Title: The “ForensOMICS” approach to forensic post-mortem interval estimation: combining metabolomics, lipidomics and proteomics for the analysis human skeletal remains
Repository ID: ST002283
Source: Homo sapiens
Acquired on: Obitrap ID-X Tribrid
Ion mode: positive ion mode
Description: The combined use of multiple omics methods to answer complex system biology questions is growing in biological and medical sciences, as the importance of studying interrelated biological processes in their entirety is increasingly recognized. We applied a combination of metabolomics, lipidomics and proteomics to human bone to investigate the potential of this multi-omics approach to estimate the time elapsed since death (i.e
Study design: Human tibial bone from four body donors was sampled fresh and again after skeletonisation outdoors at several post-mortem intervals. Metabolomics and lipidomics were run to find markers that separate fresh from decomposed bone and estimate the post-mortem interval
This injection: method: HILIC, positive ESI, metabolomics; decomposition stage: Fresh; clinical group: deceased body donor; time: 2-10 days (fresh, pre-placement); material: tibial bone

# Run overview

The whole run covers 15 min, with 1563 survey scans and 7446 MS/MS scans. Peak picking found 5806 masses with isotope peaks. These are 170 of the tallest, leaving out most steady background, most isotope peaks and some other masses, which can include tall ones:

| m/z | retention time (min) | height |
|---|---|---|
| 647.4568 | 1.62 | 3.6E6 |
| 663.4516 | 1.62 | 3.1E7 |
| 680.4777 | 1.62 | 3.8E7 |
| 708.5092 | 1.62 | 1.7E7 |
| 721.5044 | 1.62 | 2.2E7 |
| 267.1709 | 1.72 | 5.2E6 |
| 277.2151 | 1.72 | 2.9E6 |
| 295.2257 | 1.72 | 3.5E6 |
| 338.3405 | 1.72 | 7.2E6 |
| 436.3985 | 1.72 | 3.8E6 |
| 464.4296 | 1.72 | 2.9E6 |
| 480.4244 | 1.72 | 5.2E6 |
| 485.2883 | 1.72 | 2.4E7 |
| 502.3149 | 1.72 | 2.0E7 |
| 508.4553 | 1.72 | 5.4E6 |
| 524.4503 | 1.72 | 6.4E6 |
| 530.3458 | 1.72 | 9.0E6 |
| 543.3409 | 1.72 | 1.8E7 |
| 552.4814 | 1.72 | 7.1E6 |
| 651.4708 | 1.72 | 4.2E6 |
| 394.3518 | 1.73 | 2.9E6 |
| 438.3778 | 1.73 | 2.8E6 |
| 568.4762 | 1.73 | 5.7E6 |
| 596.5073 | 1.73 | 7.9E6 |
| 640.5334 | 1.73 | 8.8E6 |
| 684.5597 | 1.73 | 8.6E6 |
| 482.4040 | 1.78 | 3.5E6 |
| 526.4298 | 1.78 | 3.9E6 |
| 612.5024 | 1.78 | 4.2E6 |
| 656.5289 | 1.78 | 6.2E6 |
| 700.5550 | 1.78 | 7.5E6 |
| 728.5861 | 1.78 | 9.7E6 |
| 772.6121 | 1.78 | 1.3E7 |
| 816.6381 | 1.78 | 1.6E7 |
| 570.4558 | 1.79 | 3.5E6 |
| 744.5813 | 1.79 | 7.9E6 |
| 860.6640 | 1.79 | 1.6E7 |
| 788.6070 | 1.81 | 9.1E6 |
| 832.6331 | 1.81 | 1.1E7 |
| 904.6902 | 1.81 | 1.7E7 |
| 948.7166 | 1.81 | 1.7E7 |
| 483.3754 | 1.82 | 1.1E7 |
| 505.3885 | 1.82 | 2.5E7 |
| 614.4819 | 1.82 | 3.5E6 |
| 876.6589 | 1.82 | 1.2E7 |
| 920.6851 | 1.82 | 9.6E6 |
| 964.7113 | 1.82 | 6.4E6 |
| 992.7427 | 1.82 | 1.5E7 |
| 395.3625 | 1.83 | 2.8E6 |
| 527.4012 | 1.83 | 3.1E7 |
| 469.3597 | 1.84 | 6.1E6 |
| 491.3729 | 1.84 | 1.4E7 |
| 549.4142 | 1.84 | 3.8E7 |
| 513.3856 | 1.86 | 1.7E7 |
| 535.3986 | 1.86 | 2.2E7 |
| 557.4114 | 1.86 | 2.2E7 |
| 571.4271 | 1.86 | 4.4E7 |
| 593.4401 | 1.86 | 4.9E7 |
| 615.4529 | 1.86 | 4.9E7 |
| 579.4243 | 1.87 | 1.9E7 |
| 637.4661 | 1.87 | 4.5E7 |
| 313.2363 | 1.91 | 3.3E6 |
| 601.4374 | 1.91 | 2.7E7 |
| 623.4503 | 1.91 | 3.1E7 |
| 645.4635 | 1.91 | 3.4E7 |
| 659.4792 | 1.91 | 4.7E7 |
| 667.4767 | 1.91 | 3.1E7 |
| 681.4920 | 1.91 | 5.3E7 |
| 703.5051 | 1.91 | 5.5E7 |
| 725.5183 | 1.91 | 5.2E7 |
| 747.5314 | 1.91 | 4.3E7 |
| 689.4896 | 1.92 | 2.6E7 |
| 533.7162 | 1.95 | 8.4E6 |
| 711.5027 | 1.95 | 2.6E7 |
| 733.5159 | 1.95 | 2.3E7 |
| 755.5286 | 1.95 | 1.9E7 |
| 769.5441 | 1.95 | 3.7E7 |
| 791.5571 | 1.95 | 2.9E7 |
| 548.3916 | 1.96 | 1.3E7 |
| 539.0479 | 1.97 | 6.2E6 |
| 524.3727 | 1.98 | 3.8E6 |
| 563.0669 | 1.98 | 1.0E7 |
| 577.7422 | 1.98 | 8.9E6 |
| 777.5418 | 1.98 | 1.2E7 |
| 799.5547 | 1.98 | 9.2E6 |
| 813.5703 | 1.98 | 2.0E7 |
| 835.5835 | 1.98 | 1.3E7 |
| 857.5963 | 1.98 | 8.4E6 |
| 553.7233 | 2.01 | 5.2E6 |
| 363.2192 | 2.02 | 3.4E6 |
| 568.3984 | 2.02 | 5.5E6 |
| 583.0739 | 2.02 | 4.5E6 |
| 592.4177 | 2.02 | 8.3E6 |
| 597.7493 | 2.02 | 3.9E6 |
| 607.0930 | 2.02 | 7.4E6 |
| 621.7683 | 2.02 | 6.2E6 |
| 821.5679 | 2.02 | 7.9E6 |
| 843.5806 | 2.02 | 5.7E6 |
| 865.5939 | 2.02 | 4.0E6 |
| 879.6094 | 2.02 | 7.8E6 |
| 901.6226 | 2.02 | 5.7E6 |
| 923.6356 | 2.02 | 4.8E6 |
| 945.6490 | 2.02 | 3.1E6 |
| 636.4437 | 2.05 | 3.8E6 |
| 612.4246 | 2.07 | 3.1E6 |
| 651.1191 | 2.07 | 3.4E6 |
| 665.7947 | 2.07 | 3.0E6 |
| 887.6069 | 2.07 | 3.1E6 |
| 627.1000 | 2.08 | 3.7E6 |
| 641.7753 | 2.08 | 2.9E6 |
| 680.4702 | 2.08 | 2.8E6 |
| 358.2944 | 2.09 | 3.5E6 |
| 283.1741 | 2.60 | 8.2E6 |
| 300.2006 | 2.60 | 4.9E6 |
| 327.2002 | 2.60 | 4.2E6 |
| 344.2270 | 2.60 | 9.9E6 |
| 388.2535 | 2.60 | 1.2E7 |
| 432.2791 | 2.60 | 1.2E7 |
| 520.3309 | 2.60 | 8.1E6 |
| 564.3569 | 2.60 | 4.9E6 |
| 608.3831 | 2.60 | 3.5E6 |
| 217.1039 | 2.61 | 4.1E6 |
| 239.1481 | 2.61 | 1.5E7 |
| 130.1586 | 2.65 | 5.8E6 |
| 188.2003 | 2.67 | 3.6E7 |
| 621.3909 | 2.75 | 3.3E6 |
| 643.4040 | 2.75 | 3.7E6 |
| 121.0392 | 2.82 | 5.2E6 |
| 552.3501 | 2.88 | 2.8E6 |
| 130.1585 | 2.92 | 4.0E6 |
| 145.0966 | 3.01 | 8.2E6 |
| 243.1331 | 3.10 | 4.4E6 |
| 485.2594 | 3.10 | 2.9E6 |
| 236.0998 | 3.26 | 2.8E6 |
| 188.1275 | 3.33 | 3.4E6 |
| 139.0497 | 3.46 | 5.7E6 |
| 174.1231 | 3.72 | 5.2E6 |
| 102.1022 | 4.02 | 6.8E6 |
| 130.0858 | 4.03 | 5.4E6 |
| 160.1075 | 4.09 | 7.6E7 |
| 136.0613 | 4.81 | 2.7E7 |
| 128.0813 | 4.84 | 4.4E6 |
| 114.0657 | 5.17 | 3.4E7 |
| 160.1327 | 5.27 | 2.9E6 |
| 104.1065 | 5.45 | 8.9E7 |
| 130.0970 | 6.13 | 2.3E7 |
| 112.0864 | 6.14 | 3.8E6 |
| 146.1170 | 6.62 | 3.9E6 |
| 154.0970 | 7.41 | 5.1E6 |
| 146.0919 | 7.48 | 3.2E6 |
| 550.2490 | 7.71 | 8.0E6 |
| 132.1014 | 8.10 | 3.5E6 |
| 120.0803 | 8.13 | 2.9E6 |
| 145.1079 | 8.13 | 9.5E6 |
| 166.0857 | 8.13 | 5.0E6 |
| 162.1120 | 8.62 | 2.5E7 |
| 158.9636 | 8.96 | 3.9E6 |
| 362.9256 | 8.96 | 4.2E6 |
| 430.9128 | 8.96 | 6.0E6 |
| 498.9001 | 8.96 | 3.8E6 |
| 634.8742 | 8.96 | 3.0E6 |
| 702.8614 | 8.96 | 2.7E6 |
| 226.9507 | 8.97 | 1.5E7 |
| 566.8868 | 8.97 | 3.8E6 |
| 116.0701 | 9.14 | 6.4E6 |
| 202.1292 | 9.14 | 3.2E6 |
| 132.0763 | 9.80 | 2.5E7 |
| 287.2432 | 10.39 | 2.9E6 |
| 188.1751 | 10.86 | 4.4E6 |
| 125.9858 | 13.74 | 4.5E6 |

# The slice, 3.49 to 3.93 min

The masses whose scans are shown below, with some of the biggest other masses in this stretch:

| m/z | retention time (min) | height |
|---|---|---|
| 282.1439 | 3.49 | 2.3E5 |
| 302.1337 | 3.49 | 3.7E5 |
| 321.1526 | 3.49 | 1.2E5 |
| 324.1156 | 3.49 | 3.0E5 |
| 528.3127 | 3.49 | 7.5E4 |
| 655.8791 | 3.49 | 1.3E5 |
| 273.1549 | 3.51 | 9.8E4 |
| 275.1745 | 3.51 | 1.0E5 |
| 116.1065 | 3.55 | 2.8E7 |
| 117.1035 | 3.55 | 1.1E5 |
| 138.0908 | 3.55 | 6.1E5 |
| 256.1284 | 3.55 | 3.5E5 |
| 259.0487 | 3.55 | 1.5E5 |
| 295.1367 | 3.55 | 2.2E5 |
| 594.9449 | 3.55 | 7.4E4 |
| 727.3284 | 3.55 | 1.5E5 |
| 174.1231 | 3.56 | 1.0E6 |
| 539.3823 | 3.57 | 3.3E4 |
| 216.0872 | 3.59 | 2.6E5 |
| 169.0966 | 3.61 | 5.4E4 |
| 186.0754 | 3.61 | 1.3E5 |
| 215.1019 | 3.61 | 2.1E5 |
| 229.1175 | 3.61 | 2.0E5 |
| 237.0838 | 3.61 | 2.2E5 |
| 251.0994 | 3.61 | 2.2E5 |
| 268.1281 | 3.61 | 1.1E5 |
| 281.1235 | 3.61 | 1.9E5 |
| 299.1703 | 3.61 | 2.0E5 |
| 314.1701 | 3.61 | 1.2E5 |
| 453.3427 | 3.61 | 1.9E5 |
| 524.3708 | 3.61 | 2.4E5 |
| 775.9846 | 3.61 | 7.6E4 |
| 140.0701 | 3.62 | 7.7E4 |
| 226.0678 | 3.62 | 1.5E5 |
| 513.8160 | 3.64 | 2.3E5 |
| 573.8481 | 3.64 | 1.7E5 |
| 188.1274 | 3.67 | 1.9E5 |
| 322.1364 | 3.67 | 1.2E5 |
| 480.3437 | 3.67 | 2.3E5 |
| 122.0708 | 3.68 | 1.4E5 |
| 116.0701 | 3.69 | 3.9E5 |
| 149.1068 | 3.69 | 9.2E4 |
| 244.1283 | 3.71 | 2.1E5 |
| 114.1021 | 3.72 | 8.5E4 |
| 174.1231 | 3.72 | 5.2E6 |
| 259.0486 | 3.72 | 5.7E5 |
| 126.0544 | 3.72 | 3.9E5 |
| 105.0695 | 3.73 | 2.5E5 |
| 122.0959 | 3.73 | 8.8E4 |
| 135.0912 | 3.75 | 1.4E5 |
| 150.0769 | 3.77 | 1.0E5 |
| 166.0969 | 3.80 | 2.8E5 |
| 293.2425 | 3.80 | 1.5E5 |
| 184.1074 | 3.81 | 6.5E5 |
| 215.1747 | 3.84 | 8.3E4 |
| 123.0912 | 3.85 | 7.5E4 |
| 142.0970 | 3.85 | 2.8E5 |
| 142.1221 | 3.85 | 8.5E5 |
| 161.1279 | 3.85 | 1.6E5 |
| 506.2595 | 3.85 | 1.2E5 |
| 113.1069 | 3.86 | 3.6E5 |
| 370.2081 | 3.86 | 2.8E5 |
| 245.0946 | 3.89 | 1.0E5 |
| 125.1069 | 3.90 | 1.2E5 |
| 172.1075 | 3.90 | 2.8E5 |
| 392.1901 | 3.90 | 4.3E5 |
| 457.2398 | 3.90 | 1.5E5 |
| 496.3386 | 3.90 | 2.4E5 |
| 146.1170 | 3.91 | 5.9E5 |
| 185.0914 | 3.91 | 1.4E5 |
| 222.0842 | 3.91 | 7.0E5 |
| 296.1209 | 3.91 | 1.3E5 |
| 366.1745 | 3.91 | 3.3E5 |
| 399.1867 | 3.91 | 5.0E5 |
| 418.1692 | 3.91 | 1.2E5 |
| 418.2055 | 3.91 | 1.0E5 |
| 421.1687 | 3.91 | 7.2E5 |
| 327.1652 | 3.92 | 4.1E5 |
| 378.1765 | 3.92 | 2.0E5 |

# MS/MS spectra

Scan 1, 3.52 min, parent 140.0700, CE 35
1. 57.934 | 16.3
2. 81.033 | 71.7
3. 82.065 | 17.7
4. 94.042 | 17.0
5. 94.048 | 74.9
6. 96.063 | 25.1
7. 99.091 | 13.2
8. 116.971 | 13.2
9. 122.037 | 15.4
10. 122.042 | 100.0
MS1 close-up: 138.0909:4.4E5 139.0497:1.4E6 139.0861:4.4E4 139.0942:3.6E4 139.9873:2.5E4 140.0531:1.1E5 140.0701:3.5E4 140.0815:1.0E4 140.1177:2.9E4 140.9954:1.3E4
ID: Ion formula probably C7H10NO2+. The spectrum may be mixed.

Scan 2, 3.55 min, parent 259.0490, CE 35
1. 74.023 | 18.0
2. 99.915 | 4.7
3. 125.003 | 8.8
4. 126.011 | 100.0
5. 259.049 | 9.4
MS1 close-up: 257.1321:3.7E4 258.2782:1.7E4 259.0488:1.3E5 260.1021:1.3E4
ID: Ion C8H11N4O4S+, likely [M+H]+ of C8H10N4O4S; structure open. This scan alone may not settle the call.
Peaks:
74.023 = C2H4NO2+
126.011 = C4H4N3S+
259.049 = precursor
Possible structures for C8H10N4O4S [M+H]+ (probability):
CON=C(C(=O)NCC(=O)O)c1csc(N)n1 (in silico): 0.16
Nc1nc(C(C=O)=NOCC(N)C(=O)O)cs1: 0.03
none of these: 0.81

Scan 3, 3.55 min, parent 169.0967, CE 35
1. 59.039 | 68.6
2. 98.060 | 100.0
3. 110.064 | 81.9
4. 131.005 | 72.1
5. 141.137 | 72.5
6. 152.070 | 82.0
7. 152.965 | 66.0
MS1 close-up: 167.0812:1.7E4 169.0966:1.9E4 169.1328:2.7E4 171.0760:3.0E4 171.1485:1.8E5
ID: Ion formula C8H13N2O2+; adduct and structure open. Much of the strong signal is not assigned to this ion. The spectrum may be mixed.

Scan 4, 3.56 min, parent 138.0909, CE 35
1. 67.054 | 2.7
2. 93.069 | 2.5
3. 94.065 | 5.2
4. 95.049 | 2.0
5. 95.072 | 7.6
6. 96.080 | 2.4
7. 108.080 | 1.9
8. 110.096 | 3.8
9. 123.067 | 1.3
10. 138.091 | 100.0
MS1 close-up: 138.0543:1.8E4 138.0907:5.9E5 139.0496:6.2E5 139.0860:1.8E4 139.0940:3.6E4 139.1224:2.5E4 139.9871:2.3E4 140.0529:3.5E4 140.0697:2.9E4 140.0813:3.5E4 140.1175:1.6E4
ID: Ion C8H12NO+, likely [M+H]+ of C8H11NO; structure open. Class: Pyridines and derivatives.
Peaks:
67.054 = C5H7+ loss of C3H5NO
93.069 = C7H9+ loss of CH3NO
94.065 = C6H8N+ loss of C2H4O
95.049 = C6H7O+ loss of C2H5N
96.080 = C6H10N+ loss of C2H2O
108.080 = C7H10N+ loss of CH2O
110.096 = C7H12N+ loss of CO
123.067 = C7H9NO+•
138.091 = precursor

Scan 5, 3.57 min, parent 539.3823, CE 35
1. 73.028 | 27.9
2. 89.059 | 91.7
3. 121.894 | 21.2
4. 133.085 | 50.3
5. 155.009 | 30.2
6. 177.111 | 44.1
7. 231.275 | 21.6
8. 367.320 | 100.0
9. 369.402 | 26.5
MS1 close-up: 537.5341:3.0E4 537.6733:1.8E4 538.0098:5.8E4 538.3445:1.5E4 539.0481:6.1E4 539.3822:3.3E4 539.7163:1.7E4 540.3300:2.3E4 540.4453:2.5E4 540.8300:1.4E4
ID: Ion formula probably C33H51N2O4+. The spectrum may be mixed.
Peaks:
73.028 = C3H5O2+
367.320 = C26H41N+•

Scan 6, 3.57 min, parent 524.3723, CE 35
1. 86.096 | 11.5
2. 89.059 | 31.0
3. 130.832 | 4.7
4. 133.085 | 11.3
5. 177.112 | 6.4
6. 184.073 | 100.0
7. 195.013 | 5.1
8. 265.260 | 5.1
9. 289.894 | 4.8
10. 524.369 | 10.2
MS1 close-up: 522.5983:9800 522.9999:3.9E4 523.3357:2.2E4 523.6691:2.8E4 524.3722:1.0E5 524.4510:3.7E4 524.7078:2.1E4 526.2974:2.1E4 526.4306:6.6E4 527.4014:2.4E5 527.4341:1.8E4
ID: No confident formula. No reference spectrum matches.

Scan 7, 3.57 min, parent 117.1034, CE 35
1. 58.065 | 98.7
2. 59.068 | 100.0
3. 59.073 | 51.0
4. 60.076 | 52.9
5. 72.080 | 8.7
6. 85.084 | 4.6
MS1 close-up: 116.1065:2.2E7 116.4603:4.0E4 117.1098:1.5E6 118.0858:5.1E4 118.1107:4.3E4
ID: No confident formula. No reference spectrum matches. The spectrum may be mixed.

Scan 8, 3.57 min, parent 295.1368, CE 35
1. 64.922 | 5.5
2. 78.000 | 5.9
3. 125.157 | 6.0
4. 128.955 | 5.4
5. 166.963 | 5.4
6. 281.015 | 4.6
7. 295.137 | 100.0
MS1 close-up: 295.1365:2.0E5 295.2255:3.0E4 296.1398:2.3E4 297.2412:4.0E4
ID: Ion formula C11H20N4NaO4+; adduct and structure open. This ion alone may not settle the call.

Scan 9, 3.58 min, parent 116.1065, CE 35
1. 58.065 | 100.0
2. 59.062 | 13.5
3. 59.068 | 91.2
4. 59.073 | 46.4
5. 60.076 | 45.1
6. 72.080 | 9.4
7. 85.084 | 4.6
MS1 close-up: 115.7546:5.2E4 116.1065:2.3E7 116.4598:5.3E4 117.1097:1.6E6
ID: Ion formula C6H14NO+; adduct and structure open. This scan alone may not settle the call. Much of the strong signal is not assigned to this ion.

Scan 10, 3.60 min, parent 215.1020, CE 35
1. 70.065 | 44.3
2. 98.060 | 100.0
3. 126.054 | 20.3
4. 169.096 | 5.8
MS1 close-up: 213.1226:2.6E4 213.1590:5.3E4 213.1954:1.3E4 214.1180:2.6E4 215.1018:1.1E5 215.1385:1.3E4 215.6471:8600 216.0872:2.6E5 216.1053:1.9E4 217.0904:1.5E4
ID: Ion C9H15N2O4+, likely [M+H]+ of C9H14N2O4; structure open.
Peaks:
70.065 = C4H8N+
98.060 = C5H8NO+
126.054 = C6H8NO2+ loss of C3H7NO2
169.096 = C8H13N2O2+ loss of CH2O2
Possible structures for C9H14N2O4 [M+H]+ (probability):
CC(NC(=O)C1CCCN1C=O)C(=O)O (in silico): 0.19
none of these: 0.81

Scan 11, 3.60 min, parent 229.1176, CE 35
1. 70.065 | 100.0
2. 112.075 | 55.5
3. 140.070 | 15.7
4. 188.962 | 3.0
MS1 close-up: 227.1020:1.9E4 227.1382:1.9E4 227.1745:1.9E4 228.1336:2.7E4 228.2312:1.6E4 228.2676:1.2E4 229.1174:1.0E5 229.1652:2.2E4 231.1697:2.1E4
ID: Ion C10H17N2O4+, likely [M+H]+ of C10H16N2O4; structure open.
Peaks:
70.065 = C4H8N+
112.075 = C6H10NO+
140.070 = C7H10NO2+ loss of C3H7NO2
Possible structures for C10H16N2O4 [M+H]+ (probability):
CC(=O)N1CCCC1C(=O)NC(C)C(=O)O (in silico): 0.11
none of these: 0.89

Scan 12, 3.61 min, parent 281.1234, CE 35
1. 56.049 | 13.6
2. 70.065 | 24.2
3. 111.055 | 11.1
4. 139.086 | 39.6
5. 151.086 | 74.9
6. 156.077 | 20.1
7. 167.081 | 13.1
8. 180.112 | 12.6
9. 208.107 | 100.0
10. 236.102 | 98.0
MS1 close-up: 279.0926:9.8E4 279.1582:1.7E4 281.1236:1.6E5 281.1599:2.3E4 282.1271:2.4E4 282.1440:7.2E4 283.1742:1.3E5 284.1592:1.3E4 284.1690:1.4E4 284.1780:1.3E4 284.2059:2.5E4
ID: Ion C12H17N4O4+, likely [M+H]+ of C12H16N4O4; structure open.
Peaks:
56.049 = C3H6N+
70.065 = C4H8N+
111.055 = C5H7N2O+
139.086 = C7H11N2O+
151.086 = C8H11N2O+
156.077 = C6H10N3O2+
167.081 = C8H11N2O2+
180.112 = C9H14N3O+
208.107 = C10H14N3O2+ loss of C2H3NO2
236.102 = C11H14N3O3+ loss of CH3NO
Possible structures for C12H16N4O4 [M+H]+ (probability):
O=C1CN(C2CCC2N2CC(=O)NC(=O)C2)CC(=O)N1: 0.13
none of these: 0.87

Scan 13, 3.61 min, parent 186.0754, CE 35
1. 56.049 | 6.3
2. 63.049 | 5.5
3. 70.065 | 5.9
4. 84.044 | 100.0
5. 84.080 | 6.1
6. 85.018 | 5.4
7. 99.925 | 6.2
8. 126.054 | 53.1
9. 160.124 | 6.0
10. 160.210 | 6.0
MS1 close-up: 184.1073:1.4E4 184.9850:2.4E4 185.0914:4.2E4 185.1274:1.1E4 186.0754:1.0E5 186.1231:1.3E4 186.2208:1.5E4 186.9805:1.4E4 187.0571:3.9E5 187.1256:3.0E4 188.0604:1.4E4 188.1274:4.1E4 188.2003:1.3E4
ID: Ion formula C8H12NO4+; adduct and structure open.
Peaks:
56.049 = C3H6N+
70.065 = C4H8N+
84.044 = C4H6NO+
84.080 = C5H10N+
126.054 = C6H8NO2+ loss of C2H4O2

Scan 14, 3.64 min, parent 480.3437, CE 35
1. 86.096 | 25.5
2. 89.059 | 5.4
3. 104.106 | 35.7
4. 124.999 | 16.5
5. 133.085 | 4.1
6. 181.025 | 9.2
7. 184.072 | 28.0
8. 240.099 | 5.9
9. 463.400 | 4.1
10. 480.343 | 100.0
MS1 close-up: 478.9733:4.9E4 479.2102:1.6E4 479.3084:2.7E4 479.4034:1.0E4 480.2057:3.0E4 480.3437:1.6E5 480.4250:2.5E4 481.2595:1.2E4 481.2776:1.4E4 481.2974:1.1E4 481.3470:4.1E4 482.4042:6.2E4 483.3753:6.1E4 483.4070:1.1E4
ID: Ion C24H51NO6P+, likely [M+H]+ of C24H50NO6P; structure open.
Peaks:
86.096 = C5H12N+
104.106 = C5H14NO+
124.999 = C2H6O4P+
181.025 = C5H10O5P+
184.072 = C5H15NO4P+
240.099 = C8H19NO5P+
480.343 = precursor

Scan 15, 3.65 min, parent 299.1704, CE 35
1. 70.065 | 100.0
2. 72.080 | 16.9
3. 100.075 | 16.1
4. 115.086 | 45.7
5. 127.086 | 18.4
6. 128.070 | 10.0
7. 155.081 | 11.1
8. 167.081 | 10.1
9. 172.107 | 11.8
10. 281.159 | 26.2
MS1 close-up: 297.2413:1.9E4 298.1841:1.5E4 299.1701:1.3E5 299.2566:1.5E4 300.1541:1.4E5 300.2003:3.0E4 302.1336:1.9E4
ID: Ion formula C13H23N4O4+; adduct and structure open.
Peaks:
70.065 = C4H8N+
72.080 = C4H10N+
100.075 = C5H10NO+
115.086 = C5H11N2O+
127.086 = C6H11N2O+
128.070 = C6H10NO2+
155.081 = C7H11N2O2+
167.081 = C8H11N2O2+
172.107 = C7H14N3O2+
281.159 = C13H21N4O3+ loss of H2O

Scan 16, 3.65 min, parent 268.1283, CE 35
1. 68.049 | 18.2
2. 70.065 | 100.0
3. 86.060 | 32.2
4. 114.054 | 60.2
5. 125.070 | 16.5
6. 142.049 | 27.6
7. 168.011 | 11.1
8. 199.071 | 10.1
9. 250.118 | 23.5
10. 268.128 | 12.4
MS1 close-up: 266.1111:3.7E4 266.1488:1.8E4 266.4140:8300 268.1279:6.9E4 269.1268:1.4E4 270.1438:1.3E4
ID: Ion C12H18N3O4+, likely [M+H]+ of C12H17N3O4; structure open.
Peaks:
68.049 = C4H6N+
70.065 = C4H8N+
86.060 = C4H8NO+
114.054 = C5H8NO2+
125.070 = C6H9N2O+
142.049 = C6H8NO3+
250.118 = C12H16N3O3+ loss of H2O
268.128 = precursor

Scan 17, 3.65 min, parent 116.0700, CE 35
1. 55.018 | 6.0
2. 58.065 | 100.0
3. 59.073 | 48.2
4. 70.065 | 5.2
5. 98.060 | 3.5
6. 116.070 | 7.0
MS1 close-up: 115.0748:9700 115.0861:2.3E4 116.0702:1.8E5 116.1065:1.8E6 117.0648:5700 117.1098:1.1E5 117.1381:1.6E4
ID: Ion formula C5H10NO2+; adduct and structure open.
Peaks:
55.018 = C3H3O+ loss of C2H7NO
58.065 = C3H8N+ loss of C2H2O2
70.065 = C4H8N+ loss of CH2O2
116.070 = precursor
Possible structures for C5H10NO2 [M]+ (probability):
C[N+](C)(C)C(=O)C=O (in silico): 0.09
C[N+](C)(C)C1OC1=O (in silico): 0.03
none of these: 0.88

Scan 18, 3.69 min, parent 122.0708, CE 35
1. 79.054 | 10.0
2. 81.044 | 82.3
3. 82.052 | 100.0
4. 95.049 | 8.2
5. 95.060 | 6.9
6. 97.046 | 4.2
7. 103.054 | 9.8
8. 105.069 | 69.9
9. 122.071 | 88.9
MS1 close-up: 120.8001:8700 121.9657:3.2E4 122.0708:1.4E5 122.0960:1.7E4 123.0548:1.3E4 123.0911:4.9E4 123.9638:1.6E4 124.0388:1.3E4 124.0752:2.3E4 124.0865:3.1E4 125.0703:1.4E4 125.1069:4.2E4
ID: Ion formula C6H8N3+; adduct and structure open.
Peaks:
81.044 = C4H5N2+ loss of C2H3N
95.060 = C5H7N2+ loss of HCN
122.071 = precursor

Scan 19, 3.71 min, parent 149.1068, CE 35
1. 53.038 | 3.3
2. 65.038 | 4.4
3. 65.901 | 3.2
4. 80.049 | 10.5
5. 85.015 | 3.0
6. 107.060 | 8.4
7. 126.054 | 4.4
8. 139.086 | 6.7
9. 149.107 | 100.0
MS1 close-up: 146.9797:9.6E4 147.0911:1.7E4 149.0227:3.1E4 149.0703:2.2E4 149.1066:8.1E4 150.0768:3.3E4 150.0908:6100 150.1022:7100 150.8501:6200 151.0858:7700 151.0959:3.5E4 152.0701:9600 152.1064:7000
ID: Ion formula C9H13N2+; adduct and structure open.
Peaks:
53.038 = C4H5+ loss of C5H8N2
65.038 = C5H5+ loss of C4H8N2
80.049 = C5H6N+ loss of C4H7N
107.060 = C6H7N2+ loss of C3H6
149.107 = precursor

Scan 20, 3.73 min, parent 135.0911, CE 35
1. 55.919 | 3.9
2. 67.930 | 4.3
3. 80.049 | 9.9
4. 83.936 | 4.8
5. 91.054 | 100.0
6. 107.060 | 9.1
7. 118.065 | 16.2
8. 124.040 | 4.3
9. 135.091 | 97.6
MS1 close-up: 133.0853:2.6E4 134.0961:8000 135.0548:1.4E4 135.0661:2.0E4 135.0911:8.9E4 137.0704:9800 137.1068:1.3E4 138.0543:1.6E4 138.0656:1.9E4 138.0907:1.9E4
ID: Ion formula C8H11N2+; adduct and structure open.
Peaks:
80.049 = C5H6N+ loss of C3H5N
91.054 = C7H7+ loss of CH4N2
107.060 = C6H7N2+ loss of C2H4
118.065 = C8H8N+ loss of NH3
135.091 = precursor

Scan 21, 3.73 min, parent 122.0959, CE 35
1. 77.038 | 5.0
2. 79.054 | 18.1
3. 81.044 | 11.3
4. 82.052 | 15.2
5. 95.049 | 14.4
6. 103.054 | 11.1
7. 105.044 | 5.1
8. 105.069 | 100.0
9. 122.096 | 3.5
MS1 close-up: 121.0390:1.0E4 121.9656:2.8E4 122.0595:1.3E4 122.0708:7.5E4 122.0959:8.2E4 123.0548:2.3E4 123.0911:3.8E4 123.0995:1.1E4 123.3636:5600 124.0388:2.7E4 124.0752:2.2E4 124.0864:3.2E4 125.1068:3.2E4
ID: Neutral formula C8H11N ([M+H]+); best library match Phenethylamine, SMILES NCCc1ccccc1.
Peaks:
77.038 = C6H5+ phenyl
79.054 = C6H7+ loss of C2H5N
105.069 = C8H9+ loss of NH3
122.096 = precursor

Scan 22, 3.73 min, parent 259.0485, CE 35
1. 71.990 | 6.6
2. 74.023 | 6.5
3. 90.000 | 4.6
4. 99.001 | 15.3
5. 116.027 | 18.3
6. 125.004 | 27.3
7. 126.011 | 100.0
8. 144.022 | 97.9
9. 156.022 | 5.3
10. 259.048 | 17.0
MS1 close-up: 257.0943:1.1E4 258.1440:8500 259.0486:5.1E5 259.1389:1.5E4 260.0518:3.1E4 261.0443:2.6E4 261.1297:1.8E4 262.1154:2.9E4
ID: Ion C8H11N4O4S+, likely [M+H]+ of C8H10N4O4S; structure open.
Peaks:
71.990 = C2H2NS+
74.023 = C2H4NO2+
90.000 = C2H4NOS+
99.001 = C3H3N2S+
116.027 = C3H6N3S+
125.004 = C4H3N3S+•
126.011 = C4H4N3S+
144.022 = C4H6N3OS+
156.022 = C5H6N3OS+
259.048 = precursor
Possible structures for C8H10N4O4S [M+H]+ (probability):
CON=C(C(=O)NCC(=O)O)c1csc(N)n1 (in silico): 0.20
Nc1nc(C(C=O)=NOCC(N)C(=O)O)cs1: 0.04
none of these: 0.76

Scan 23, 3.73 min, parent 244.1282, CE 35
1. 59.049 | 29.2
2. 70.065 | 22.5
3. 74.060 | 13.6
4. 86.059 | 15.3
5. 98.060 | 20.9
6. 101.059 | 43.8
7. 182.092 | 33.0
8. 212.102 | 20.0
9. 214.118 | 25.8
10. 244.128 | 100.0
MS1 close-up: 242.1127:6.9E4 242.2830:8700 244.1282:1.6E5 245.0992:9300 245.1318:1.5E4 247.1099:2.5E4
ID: Ion formula C10H18N3O4+; adduct and structure open.
Peaks:
59.049 = C3H7O+
70.065 = C4H8N+
74.060 = C3H8NO+
86.059 = C4H8NO+
98.060 = C5H8NO+
101.059 = C5H9O2+
182.092 = C8H12N3O2+ loss of C2H6O2
212.102 = C9H14N3O3+ loss of CH4O
214.118 = C9H16N3O3+ loss of CH2O
244.128 = precursor

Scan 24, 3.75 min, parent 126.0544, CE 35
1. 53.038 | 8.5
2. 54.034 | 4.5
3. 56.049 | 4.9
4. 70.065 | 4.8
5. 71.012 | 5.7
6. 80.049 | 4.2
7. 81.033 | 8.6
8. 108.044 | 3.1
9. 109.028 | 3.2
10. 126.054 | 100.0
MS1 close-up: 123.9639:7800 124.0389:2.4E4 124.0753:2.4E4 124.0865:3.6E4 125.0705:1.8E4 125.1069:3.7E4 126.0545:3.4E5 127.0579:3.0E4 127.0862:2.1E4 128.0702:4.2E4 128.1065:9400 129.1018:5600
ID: Ion formula C6H8NO2+; adduct and structure open. Possibly formed in the source.
Peaks:
53.038 = C4H5+ loss of C2H3NO2
54.034 = C3H4N+ loss of C3H4O2
56.049 = C3H6N+ loss of C3H2O2
70.065 = C4H8N+ loss of C2O2
71.012 = C3H3O2+ loss of C3H5N
80.049 = C5H6N+ loss of CH2O2
81.033 = C5H5O+ loss of CH3NO
108.044 = C6H6NO+ loss of H2O
109.028 = C6H5O2+ loss of NH3
126.054 = precursor

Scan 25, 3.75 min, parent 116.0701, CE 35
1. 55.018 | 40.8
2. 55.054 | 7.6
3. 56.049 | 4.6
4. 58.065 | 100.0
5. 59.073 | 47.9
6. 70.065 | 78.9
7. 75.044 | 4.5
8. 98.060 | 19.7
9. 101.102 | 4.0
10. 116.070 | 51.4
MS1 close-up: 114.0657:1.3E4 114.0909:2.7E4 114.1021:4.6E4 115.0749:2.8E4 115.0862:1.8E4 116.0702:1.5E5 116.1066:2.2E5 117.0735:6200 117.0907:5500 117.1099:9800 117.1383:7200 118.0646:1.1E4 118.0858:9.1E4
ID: Ion formula C5H10NO2+; adduct and structure open. Possibly formed in the source.
Peaks:
55.018 = C3H3O+ loss of C2H7NO
55.054 = C4H7+ loss of CH3NO2
56.049 = C3H6N+ loss of C2H4O2
58.065 = C3H8N+ loss of C2H2O2
70.065 = C4H8N+ loss of CH2O2
75.044 = C3H7O2+ loss of C2H3N
98.060 = C5H8NO+ loss of H2O
116.070 = precursor

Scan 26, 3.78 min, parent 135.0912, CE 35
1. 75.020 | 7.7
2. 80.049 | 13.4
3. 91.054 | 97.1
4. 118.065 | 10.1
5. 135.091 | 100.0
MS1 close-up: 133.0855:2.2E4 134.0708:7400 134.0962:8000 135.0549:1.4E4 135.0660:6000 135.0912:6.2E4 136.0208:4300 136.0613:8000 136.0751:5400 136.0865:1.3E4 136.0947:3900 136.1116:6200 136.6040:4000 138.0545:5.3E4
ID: Ion C8H11N2+, likely [M+H]+ of C8H10N2; structure open.
Peaks:
80.049 = C5H6N+ loss of C3H5N
91.054 = C7H7+ loss of CH4N2
118.065 = C8H8N+ loss of NH3
135.091 = precursor
Possible structures for C8H10N2 [M+H]+ (probability):
Benzeneethanimidamide, N=C(N)Cc1ccccc1: 0.46
none of these: 0.54

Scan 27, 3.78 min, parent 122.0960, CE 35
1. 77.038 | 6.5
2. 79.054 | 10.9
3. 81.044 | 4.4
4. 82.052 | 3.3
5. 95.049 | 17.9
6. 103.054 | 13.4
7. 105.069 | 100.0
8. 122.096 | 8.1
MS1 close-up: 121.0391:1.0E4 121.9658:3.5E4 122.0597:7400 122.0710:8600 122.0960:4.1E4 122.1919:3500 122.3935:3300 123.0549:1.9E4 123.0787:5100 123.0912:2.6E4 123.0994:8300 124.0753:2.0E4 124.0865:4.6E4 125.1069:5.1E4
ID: [M+H]+ of Phenethylamine (C8H11N); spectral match. c1(CCN)ccccc1.
Peaks:
77.038 = C6H5+ phenyl
79.054 = C6H7+ loss of C2H5N
105.069 = C8H9+ loss of NH3
122.096 = precursor

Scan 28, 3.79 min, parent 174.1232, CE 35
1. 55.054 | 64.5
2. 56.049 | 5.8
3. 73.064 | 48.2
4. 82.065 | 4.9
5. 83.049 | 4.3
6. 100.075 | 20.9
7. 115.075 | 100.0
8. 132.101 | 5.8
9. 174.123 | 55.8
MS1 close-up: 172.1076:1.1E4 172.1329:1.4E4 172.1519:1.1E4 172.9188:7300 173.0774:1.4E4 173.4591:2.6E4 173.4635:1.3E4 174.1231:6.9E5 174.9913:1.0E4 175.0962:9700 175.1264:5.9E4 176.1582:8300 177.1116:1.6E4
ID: Ion C7H16N3O2+, likely [M+H]+ of C7H15N3O2; structure open.
Peaks:
55.054 = C4H7+
56.049 = C3H6N+
73.064 = C4H9O+
82.065 = C5H8N+ loss of C2H8N2O2
83.049 = C5H7O+ loss of C2H9N3O
100.075 = C5H10NO+ loss of C2H6N2O
115.075 = C6H11O2+ loss of CH5N3
132.101 = C6H14NO2+ loss of CH2N2
174.123 = precursor

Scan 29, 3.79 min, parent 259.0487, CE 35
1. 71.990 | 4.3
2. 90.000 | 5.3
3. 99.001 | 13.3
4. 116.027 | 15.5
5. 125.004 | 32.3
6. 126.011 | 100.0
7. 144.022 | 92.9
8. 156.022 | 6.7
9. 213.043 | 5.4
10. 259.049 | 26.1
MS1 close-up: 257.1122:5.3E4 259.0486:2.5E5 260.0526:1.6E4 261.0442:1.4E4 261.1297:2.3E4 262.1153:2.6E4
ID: Ion C8H11N4O4S+, likely [M+H]+ of C8H10N4O4S; structure open.
Peaks:
71.990 = C2H2NS+
90.000 = C2H4NOS+
99.001 = C3H3N2S+
116.027 = C3H6N3S+
125.004 = C4H3N3S+•
126.011 = C4H4N3S+
144.022 = C4H6N3OS+
156.022 = C5H6N3OS+
213.043 = C7H9N4O2S+ loss of CH2O2
259.049 = precursor
Possible structures for C8H10N4O4S [M+H]+ (probability):
CON=C(C(=O)NCC(=O)O)c1csc(N)n1 (in silico): 0.20
Nc1nc(C(C=O)=NOCC(N)C(=O)O)cs1: 0.04
none of these: 0.76

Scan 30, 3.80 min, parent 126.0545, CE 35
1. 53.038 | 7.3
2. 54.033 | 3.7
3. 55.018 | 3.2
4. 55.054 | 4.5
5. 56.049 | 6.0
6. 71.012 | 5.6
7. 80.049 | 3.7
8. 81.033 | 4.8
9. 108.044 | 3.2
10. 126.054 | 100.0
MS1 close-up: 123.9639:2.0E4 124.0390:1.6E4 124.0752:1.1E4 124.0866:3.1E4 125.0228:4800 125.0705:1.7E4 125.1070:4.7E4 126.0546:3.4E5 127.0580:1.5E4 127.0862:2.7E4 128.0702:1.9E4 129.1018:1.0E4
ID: Ion formula C6H8NO2+; adduct and structure open.
Peaks:
53.038 = C4H5+ loss of C2H3NO2
54.033 = C3H4N+ loss of C3H4O2
55.018 = C3H3O+ loss of C3H5NO
55.054 = C4H7+ loss of C2HNO2
56.049 = C3H6N+ loss of C3H2O2
71.012 = C3H3O2+ loss of C3H5N
80.049 = C5H6N+ loss of CH2O2
81.033 = C5H5O+ loss of CH3NO
108.044 = C6H6NO+ loss of H2O
126.054 = precursor

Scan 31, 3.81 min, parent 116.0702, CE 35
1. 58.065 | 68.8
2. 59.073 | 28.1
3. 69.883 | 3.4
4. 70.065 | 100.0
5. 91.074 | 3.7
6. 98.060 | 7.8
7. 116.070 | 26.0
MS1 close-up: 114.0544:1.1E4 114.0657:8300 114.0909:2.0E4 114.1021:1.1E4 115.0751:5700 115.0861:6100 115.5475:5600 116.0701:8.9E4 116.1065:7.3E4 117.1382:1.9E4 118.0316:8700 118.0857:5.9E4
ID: Ion formula C5H10NO2+; adduct and structure open. Possibly formed in the source.
Peaks:
58.065 = C3H8N+ loss of C2H2O2
70.065 = C4H8N+ loss of CH2O2
98.060 = C5H8NO+ loss of H2O
116.070 = precursor

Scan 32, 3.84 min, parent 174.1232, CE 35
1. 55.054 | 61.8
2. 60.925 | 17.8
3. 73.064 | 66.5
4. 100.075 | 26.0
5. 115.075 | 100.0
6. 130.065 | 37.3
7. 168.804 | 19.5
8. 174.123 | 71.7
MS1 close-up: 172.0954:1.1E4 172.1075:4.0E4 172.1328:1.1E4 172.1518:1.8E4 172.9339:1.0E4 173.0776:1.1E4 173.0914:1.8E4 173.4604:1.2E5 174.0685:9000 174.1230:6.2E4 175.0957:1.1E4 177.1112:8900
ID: Ion C7H16N3O2+, likely [M+H]+ of C7H15N3O2; structure open.
Peaks:
55.054 = C4H7+
73.064 = C4H9O+
100.075 = C5H10NO+ loss of C2H6N2O
115.075 = C6H11O2+ loss of CH5N3
174.123 = precursor

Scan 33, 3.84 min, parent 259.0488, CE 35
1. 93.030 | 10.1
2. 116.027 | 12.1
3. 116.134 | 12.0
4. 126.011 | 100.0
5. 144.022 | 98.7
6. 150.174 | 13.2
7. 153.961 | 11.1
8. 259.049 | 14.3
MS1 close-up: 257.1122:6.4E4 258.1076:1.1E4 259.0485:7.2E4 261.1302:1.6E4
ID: Ion C8H11N4O4S+, likely [M+H]+ of C8H10N4O4S; structure open.
Peaks:
116.027 = C3H6N3S+
126.011 = C4H4N3S+
144.022 = C4H6N3OS+
259.049 = precursor
Possible structures for C8H10N4O4S [M+H]+ (probability):
CON=C(C(=O)NCC(=O)O)c1csc(N)n1 (in silico): 0.20
Nc1nc(C(C=O)=NOCC(N)C(=O)O)cs1: 0.04
none of these: 0.76

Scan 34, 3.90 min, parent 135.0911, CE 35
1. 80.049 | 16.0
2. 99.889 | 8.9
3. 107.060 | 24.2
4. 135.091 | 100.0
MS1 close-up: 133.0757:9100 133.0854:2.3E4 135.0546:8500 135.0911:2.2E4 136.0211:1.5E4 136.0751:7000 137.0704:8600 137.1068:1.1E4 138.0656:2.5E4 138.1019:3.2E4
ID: Ion C8H11N2+, likely [M+H]+ of C8H10N2; structure open.
Peaks:
80.049 = C5H6N+ loss of C3H5N
107.060 = C6H7N2+ loss of C2H4
135.091 = precursor
Possible structures for C8H10N2 [M+H]+ (probability):
6,7-Dihydro-5-methyl-5H-cyclopenta[b]pyrazine, CC1CCc2nccnc21: 0.16
none of these: 0.84

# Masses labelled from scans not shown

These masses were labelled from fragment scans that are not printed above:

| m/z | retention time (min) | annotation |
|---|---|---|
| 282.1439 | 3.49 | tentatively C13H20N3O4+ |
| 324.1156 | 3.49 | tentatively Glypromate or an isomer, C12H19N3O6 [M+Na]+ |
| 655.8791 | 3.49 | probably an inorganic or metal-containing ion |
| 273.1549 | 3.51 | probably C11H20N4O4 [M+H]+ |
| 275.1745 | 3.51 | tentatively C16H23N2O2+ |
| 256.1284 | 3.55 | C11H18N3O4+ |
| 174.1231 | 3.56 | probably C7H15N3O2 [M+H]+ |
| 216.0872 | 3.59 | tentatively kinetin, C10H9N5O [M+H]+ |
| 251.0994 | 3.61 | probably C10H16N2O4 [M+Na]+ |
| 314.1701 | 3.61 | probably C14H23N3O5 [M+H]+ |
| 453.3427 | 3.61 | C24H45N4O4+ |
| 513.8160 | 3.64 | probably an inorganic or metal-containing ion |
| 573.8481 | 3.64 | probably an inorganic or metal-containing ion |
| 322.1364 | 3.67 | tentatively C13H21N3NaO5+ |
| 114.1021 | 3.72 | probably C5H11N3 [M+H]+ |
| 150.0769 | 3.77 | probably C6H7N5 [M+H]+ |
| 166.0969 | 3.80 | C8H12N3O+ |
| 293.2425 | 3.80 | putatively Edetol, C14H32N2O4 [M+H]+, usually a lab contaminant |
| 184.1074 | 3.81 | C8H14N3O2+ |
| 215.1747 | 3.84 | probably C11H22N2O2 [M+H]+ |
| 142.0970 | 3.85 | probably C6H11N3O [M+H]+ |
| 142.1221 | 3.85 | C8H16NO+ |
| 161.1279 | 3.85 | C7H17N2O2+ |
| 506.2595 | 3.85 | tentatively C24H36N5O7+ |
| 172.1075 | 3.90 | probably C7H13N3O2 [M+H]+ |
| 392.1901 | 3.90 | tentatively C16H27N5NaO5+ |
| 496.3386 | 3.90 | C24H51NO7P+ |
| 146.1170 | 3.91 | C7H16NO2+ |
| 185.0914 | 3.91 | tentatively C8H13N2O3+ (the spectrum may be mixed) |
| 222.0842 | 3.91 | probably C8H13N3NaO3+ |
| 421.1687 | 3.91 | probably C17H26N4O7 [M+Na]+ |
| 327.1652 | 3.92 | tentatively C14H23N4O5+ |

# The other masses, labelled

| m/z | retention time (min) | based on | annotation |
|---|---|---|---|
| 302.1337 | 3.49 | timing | probably [M+H]+ of the molecule that gives 324.1156 (tentatively Glypromate or an isomer) |
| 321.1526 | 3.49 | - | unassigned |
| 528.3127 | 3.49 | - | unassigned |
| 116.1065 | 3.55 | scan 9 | probably C6H14NO+ (the spectrum may be mixed) |
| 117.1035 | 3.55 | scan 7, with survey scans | probably an isotope peak of 116.1065 |
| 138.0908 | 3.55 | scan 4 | probably C8H11NO [M+H]+ |
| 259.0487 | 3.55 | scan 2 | probably C8H10N4O4S [M+H]+ |
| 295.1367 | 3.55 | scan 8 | probably C11H20N4NaO4+ |
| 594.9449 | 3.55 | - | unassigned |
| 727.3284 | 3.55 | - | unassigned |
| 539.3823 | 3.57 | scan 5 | tentatively C33H51N2O4+ (the spectrum may be mixed) |
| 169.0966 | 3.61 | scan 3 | probably C8H13N2O2+ (the spectrum may be mixed) |
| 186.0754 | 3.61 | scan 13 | C8H12NO4+ |
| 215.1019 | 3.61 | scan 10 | probably C9H14N2O4 [M+H]+ |
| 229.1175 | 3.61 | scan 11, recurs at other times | probably C10H16N2O4 [M+H]+ (perhaps background, or a peak's tail) |
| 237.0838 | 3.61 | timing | probably [M+Na]+ of the molecule that gives 215.1019 (C9H14N2O4) |
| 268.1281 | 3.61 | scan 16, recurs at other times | probably C12H17N3O4 [M+H]+ (perhaps background, or a peak's tail) |
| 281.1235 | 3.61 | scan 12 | probably C12H16N4O4 [M+H]+ |
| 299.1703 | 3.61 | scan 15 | C13H23N4O4+ |
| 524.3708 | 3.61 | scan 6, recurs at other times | unassigned (perhaps background, or a peak's tail) |
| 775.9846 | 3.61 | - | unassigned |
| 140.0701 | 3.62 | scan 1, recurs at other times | tentatively C7H10NO2+ (the spectrum may be mixed) (perhaps background, or a peak's tail) |
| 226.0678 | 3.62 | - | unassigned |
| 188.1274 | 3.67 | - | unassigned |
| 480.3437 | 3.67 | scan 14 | probably C24H50NO6P [M+H]+ |
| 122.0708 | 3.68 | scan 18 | C6H8N3+ |
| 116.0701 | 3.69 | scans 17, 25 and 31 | C5H10NO2+ |
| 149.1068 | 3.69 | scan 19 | C9H13N2+ |
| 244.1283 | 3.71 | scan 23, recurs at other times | C10H18N3O4+ (perhaps background, or a peak's tail) |
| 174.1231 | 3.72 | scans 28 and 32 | probably C7H15N3O2 [M+H]+ |
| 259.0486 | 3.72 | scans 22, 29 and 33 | probably C8H10N4O4S [M+H]+ |
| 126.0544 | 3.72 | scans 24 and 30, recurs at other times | C6H8NO2+ (perhaps background, or a peak's tail) |
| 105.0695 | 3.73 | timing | probably [M+H-NH3]+ of the molecule that gives 122.0959 (putatively Phenethylamine) |
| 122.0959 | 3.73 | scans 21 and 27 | putatively Phenethylamine, C8H11N [M+H]+ |
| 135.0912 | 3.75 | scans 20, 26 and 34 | probably C8H10N2 [M+H]+ |
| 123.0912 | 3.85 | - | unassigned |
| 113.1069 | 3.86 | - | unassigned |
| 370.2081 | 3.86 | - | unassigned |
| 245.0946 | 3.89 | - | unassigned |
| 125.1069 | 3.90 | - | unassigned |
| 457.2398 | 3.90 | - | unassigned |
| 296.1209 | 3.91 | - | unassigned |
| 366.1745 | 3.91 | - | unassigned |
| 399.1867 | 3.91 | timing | probably [M+H]+ of the molecule that gives 421.1687 (C17H26N4O7) |
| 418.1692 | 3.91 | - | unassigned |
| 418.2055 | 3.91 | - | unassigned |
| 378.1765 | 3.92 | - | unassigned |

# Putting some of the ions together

- At 3.49 min, 2 masses probably come from one molecule, tentatively Glypromate or an isomer (C12H19N3O6): 324.1156 [M+Na]+ and 302.1337 [M+H]+.
- At 3.61 min, 2 masses probably come from one molecule, C9H14N2O4: 215.1019 [M+H]+ and 237.0838 [M+Na]+.
- At 3.73 min, 2 masses probably come from one molecule, putatively Phenethylamine (C8H11N): 122.0959 [M+H]+ and 105.0695 [M+H-NH3]+.
- At 3.91 min, 2 masses probably come from one molecule, C17H26N4O7: 421.1687 [M+Na]+ and 399.1867 [M+H]+.